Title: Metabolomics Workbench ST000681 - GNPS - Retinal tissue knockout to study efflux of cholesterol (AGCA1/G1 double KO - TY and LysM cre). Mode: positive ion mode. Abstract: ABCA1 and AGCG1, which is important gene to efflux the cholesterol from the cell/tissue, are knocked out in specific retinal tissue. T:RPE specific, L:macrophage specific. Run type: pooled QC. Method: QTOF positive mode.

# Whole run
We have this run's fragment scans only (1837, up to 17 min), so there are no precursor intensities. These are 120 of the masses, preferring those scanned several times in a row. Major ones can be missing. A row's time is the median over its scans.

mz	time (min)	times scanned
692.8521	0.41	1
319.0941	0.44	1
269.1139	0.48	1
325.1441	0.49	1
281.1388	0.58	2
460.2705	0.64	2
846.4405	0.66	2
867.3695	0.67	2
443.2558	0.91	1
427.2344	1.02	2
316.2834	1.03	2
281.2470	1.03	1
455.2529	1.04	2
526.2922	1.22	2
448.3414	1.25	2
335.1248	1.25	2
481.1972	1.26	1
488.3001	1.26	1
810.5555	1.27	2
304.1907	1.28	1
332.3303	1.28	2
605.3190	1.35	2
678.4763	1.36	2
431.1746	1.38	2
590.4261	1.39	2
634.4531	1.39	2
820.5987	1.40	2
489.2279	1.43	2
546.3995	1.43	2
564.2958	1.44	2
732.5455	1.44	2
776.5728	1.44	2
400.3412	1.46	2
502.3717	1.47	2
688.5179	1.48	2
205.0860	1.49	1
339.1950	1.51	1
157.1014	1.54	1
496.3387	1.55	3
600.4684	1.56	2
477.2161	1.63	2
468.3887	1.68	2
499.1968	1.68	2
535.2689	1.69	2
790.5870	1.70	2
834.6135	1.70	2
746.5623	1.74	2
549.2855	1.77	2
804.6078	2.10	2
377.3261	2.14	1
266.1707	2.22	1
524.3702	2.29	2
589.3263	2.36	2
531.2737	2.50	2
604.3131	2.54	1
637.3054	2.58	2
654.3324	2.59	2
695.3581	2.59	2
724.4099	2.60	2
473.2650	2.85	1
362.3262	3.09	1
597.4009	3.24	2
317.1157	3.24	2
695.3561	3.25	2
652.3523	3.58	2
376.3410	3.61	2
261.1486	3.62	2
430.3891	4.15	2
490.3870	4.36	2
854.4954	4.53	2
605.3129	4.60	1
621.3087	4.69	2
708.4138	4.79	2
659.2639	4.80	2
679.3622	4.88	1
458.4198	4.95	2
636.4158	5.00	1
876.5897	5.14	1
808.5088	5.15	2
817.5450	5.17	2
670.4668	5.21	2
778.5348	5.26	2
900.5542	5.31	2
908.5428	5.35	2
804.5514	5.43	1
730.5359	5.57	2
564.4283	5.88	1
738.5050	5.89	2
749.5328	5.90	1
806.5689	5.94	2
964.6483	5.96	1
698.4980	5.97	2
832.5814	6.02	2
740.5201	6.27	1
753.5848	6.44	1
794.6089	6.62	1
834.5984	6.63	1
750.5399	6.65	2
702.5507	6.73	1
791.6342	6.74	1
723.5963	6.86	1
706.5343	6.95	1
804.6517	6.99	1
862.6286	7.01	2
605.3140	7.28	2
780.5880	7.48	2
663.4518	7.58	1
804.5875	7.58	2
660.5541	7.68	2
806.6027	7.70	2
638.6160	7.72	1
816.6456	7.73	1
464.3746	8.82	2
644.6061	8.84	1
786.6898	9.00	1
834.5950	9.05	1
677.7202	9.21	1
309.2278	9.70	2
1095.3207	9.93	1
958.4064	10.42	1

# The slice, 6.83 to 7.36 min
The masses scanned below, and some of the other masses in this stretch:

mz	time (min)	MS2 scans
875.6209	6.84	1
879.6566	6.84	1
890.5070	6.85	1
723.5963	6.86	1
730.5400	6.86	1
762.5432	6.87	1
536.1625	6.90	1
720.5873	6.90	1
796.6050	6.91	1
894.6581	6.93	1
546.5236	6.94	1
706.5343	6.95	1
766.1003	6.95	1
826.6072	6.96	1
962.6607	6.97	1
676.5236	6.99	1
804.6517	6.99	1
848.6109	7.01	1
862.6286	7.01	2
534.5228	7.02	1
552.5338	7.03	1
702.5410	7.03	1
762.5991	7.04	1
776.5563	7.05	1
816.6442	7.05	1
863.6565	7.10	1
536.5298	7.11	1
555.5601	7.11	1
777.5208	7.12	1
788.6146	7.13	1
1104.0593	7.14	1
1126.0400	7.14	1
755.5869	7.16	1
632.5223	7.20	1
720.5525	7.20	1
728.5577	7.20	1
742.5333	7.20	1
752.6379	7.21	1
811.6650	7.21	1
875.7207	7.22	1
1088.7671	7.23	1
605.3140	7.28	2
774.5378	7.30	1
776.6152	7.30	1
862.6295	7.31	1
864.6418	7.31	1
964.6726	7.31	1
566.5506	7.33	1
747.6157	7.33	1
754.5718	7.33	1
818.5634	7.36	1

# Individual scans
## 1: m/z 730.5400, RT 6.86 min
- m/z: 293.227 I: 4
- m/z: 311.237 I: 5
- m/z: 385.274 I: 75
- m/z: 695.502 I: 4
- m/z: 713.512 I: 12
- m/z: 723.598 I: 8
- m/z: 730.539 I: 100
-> Fragments are those of a diacylglycerol. Mass fits DG 22:6_22:6, C47H68O5, as [M+NH4]+.
Peak assignments: m/z 293.227 C22H29+; m/z 311.237 C22H31O+; m/z 385.274 C25H37O3+; m/z 695.502 C47H67O4+ (H2O + NH3 lost); m/z 713.512 C47H69O5+ (NH3 lost); m/z 730.539 C47H72NO5+ precursor

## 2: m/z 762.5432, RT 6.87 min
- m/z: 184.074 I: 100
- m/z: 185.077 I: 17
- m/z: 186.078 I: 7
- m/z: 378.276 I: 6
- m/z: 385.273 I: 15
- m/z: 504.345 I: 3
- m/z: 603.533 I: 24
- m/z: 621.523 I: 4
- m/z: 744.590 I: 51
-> [M+H]+ of PC O-36:7, C44H76NO7P (rule-based lipid annotation). Sum composition; the individual chains are not resolved.
Peak assignments: m/z 184.074 C5H15NO4P+; m/z 378.276 C19H41NO4P+; m/z 603.533 C39H71O4+ (C5H6NO3P lost)

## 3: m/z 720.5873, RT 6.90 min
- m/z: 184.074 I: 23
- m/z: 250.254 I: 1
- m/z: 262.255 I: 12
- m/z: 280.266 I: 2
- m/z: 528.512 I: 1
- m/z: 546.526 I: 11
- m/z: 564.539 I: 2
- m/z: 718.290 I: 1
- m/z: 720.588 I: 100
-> [M+H]+ of PC O-32:0, C40H82NO7P (rule-based lipid annotation).
Peak assignments: m/z 184.074 C5H15NO4P+; m/z 250.254 C17H32N+; m/z 262.255 C18H32N+; m/z 280.266 C18H34NO+; m/z 564.539 C36H70NO3+; m/z 720.588 C40H83NO7P+ precursor

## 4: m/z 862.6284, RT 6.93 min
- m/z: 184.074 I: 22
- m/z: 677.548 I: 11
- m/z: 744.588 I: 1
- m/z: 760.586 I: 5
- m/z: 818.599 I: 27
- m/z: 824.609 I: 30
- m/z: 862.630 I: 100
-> Fragments are those of a phosphatidylcholine. Mass fits PC 42:6, C50H88NO8P, as [M+H]+. Only the total of carbons and double bonds is known.
Peak assignments: m/z 184.074 C5H15NO4P+; m/z 862.630 C50H89NO8P+ precursor

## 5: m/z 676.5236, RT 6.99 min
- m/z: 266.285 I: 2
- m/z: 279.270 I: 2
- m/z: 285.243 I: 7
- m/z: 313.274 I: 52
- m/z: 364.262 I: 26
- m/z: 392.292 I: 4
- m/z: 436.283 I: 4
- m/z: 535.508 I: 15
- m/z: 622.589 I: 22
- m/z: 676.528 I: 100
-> Ion formula C37H75NO7P+; adduct and structure open. Confidence 1.00. Class: Glycerophospholipids.
Peak assignments: m/z 279.270 C19H35O+; m/z 285.243 C17H33O3+; m/z 313.274 C19H37O3+; m/z 392.292 C20H43NO4P+; m/z 436.283 C21H43NO6P+; m/z 535.508 C35H67O3+ (C2H8NO4P lost); m/z 676.528 C37H75NO7P+ precursor

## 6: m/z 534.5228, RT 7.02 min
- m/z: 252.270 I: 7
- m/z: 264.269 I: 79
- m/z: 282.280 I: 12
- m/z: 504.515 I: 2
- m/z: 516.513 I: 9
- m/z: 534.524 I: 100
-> Ion formula C35H68NO2+; adduct and structure open. Confidence 1.00.
Peak assignments: m/z 252.270 C17H34N+; m/z 264.269 C18H34N+; m/z 282.280 C18H36NO+; m/z 516.513 C35H66NO+ (H2O lost); m/z 534.524 C35H68NO2+ precursor

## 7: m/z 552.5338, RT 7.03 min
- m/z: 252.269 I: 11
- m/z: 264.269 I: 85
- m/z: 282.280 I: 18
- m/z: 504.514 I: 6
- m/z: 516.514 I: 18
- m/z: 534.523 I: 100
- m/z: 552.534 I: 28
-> [M+H]+ of Cer 18:1;O2/17:0, C35H69NO3 (rule-based lipid annotation).
Peak assignments: m/z 252.269 C17H34N+; m/z 264.269 C18H34N+; m/z 282.280 C18H36NO+; m/z 504.514 C34H66NO+ (CH4O2 lost); m/z 516.514 C35H66NO+ (2 H2O lost); m/z 534.523 C35H68NO2+ (H2O lost); m/z 552.534 C35H70NO3+ precursor

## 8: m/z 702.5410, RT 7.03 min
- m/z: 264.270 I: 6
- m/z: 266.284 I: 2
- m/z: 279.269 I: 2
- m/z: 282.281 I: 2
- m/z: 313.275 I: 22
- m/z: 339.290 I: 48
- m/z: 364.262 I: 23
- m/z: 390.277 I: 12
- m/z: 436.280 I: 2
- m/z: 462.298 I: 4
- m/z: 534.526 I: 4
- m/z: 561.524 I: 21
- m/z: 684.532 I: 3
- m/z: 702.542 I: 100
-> Ion C39H77NO7P+, likely [M+H]+ of C39H76NO7P; structure open. Confidence 0.99. Class: Glycerophospholipids.
Peak assignments: m/z 264.270 C18H34N+; m/z 279.269 C19H35O+; m/z 313.275 C19H37O3+; m/z 339.290 C21H39O3+; m/z 390.277 C20H41NO4P+; m/z 462.298 C23H45NO6P+; m/z 534.526 C35H68NO2+ (C4H9O5P lost); m/z 561.524 C37H69O3+ (C2H8NO4P lost); m/z 684.532 C39H75NO6P+ (H2O lost); m/z 702.542 C39H77NO7P+ precursor

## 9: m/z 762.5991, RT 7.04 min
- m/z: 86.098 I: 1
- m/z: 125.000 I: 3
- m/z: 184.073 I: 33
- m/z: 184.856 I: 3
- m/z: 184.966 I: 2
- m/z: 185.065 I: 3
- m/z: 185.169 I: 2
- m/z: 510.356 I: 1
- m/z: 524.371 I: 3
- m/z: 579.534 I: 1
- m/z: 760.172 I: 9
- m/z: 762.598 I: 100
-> PC 34:0, C42H84NO8P, [M+H]+; phosphatidylcholine by its class-specific fragments.
Peak assignments: m/z 125.000 C2H6O4P+; m/z 184.073 C5H15NO4P+; m/z 524.371 C26H55NO7P+; m/z 579.534 C37H71O4+ (C5H14NO4P lost); m/z 762.598 C42H85NO8P+ precursor

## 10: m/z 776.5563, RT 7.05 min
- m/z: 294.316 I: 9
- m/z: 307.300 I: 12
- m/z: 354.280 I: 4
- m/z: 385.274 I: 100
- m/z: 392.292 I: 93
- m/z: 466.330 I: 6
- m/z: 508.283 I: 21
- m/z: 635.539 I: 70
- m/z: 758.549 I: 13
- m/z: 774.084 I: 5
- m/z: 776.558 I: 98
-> Ion formula C45H79NO7P+; adduct and structure open. Confidence 1.00. Class: Glycerophospholipids.
Peak assignments: m/z 294.316 C20H40N+; m/z 307.300 C21H39O+; m/z 392.292 C20H43NO4P+; m/z 508.283 C27H43NO6P+; m/z 758.549 C45H77NO6P+ (H2O lost); m/z 776.558 C45H79NO7P+ precursor

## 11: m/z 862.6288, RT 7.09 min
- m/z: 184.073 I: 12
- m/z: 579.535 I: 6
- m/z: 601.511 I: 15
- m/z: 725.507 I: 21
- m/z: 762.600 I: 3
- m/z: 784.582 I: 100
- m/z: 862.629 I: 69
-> Likely the lipid PC 42:6 (C50H88NO8P, [M+H]+). A better scan would help confirm this. Confidence 0.74.
Peak assignments: m/z 184.073 C5H15NO4P+; m/z 579.535 C37H71O4+; m/z 862.629 C50H89NO8P+ precursor

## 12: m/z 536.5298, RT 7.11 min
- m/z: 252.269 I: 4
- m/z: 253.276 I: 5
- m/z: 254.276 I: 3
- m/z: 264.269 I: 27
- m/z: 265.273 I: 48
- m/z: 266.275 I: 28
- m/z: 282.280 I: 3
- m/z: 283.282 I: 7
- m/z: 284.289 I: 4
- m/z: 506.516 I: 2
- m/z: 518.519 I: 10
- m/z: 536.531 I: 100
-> Best ion formula, uncertain: C35H68NO2+. The selected precursor is its M+2 isotope peak.

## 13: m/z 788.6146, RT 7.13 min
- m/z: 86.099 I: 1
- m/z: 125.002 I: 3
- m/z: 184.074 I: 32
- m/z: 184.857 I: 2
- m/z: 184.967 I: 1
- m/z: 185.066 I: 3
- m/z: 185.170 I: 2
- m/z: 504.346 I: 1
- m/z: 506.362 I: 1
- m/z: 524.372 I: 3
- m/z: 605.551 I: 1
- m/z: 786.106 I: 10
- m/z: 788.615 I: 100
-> PC 36:1, C44H86NO8P, [M+H]+; phosphatidylcholine by its class-specific fragments. Only the total of carbons and double bonds is known.
Peak assignments: m/z 184.074 C5H15NO4P+; m/z 524.372 C26H55NO7P+; m/z 605.551 C39H73O4+ (C5H14NO4P lost); m/z 788.615 C44H87NO8P+ precursor

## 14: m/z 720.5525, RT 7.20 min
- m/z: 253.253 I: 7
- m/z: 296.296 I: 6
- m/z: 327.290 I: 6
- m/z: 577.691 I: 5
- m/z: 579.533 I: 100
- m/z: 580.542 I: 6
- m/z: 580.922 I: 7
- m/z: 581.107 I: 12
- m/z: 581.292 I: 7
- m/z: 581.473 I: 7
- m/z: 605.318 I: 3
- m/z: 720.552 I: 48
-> PE 34:0, C39H78NO8P, [M+H]+; phosphatidylethanolamine by its class-specific fragments.
Peak assignments: m/z 253.253 C17H33O+; m/z 296.296 C19H38NO+; m/z 327.290 C20H39O3+; m/z 579.533 C37H71O4+ (C2H8NO4P lost); m/z 720.552 C39H79NO8P+ precursor

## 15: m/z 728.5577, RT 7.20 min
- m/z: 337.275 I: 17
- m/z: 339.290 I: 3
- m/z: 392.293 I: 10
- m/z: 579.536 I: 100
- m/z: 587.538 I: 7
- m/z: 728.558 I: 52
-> Ion formula C41H79NO7P+; adduct and structure open. Confidence 0.99.
Peak assignments: m/z 337.275 C21H37O3+; m/z 579.536 C37H71O4+ (C4H8NO3P lost); m/z 587.538 C39H71O3+ (C2H8NO4P lost); m/z 728.558 C41H79NO7P+ precursor

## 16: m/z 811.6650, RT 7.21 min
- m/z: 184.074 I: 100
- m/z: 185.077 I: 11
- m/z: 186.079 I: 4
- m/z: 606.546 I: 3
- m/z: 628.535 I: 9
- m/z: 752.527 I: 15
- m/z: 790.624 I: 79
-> Level 3: SM 42:3;O2 | C47H91N2O6P | [M+H]+.
Peak assignments: m/z 184.074 C5H15NO4P+

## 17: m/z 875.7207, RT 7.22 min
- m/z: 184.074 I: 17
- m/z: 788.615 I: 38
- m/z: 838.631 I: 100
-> Best ion formula, uncertain: C49H100N2O8P+. Some main peaks are unassigned, so the spectrum may be mixed.

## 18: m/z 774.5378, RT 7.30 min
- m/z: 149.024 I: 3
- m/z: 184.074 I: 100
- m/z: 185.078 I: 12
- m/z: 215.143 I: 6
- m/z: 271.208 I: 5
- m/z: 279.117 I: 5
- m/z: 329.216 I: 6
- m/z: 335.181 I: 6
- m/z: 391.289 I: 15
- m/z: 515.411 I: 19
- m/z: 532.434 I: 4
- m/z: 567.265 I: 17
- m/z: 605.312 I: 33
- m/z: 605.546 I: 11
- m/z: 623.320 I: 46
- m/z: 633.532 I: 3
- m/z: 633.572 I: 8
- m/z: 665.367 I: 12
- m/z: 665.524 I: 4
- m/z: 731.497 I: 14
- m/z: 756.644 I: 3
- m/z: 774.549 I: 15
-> Ion formula C43H78NNaO7P+; adduct and structure open. Another ion of the same compound would help confirm this. Confidence 0.90.
Peak assignments: m/z 215.143 C15H19O+; m/z 271.208 C19H27O+; m/z 335.181 C26H23+; m/z 391.289 C27H37NO+•; m/z 731.497 C41H73NaO7P+ (C2H5N lost); m/z 774.549 C43H78NNaO7P+ precursor

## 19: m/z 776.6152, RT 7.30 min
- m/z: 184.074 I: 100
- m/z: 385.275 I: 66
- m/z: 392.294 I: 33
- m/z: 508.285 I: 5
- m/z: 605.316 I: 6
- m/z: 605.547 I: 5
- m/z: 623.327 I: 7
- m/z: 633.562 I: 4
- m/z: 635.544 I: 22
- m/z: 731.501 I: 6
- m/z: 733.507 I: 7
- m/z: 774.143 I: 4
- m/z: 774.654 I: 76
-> phosphatidylcholine; PC 35:0; C43H86NO8P; [M+H]+.
Peak assignments: m/z 184.074 C5H15NO4P+; m/z 385.275 C25H37O3+; m/z 633.562 C37H78O5P+ (C6H9NO3 lost)

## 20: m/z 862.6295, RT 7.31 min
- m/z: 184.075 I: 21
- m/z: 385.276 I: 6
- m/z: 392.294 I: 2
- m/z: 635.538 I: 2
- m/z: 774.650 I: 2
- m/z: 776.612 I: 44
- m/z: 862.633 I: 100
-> Ion formula C50H89NO8P+; adduct and structure open.

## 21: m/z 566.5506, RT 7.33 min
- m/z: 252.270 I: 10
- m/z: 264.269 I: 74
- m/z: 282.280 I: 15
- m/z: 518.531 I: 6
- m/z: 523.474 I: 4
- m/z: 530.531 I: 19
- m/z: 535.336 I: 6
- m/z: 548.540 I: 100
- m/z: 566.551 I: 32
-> Level 3: Cer 18:1;O2/18:0 | C36H71NO3 | [M+H]+.
Peak assignments: m/z 252.270 C17H34N+; m/z 264.269 C18H34N+; m/z 282.280 C18H36NO+; m/z 518.531 C35H68NO+ (CH4O2 lost); m/z 530.531 C36H68NO+ (2 H2O lost); m/z 548.540 C36H70NO2+ (H2O lost); m/z 566.551 C36H72NO3+ precursor

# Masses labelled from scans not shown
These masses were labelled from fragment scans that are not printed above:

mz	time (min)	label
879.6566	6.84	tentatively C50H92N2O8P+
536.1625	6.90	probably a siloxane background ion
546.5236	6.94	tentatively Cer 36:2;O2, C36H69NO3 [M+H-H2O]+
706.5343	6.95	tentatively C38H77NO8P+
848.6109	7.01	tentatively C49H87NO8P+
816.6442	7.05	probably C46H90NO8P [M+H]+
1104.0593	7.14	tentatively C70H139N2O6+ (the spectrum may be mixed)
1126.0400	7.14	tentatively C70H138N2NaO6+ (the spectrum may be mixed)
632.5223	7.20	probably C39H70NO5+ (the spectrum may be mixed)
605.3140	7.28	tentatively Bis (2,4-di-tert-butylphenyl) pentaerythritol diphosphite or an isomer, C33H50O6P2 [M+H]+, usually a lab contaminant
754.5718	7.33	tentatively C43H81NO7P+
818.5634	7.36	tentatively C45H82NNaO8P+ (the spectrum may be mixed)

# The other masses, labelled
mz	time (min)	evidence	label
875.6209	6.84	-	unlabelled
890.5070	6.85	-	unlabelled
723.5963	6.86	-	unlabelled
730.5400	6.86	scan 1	DG 22:6_22:6, C47H68O5 [M+NH4]+
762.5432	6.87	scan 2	PC O-36:7, C44H76NO7P [M+H]+
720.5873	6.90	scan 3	PC O-32:0, C40H82NO7P [M+H]+
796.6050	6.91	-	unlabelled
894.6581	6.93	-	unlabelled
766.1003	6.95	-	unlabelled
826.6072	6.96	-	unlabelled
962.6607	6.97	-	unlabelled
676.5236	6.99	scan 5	C37H75NO7P+
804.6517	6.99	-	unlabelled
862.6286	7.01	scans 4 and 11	PC 42:6, C50H88NO8P [M+H]+
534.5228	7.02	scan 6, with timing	probably [M+H-H2O]+ of the molecule that gives 552.5338 (Cer 18:1;O2/17:0)
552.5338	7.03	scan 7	Cer 18:1;O2/17:0, C35H69NO3 [M+H]+
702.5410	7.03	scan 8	probably C39H76NO7P [M+H]+
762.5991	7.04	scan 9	PC 34:0, C42H84NO8P [M+H]+
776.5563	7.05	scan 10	C45H79NO7P+
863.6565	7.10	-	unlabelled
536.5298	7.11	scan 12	perhaps an isotope peak of C35H68NO2+
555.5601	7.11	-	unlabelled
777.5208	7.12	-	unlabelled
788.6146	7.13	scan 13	PC 36:1, C44H86NO8P [M+H]+
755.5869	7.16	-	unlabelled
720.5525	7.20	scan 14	PE 34:0, C39H78NO8P [M+H]+
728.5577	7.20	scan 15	C41H79NO7P+
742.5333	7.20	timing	probably [M+Na]+ of the molecule that gives 720.5525 (PE 34:0)
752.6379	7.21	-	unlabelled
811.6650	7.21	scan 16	SM 42:3;O2, C47H91N2O6P [M+H]+
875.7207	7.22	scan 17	tentatively C49H100N2O8P+ (the spectrum may be mixed)
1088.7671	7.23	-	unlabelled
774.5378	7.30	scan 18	probably C43H78NNaO7P+
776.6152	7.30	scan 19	PC 35:0, C43H86NO8P [M+H]+
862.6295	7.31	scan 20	probably C50H89NO8P+
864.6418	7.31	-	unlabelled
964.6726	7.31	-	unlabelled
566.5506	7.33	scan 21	Cer 18:1;O2/18:0, C36H71NO3 [M+H]+
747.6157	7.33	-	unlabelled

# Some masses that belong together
- At 7.03 min, 2 masses probably come from one molecule, Cer 18:1;O2/17:0 (C35H69NO3): 552.5338 [M+H]+ and 534.5228 [M+H-H2O]+.
- At 7.20 min, 2 masses probably come from one molecule, PE 34:0 (C39H78NO8P): 720.5525 [M+H]+ and 742.5333 [M+Na]+.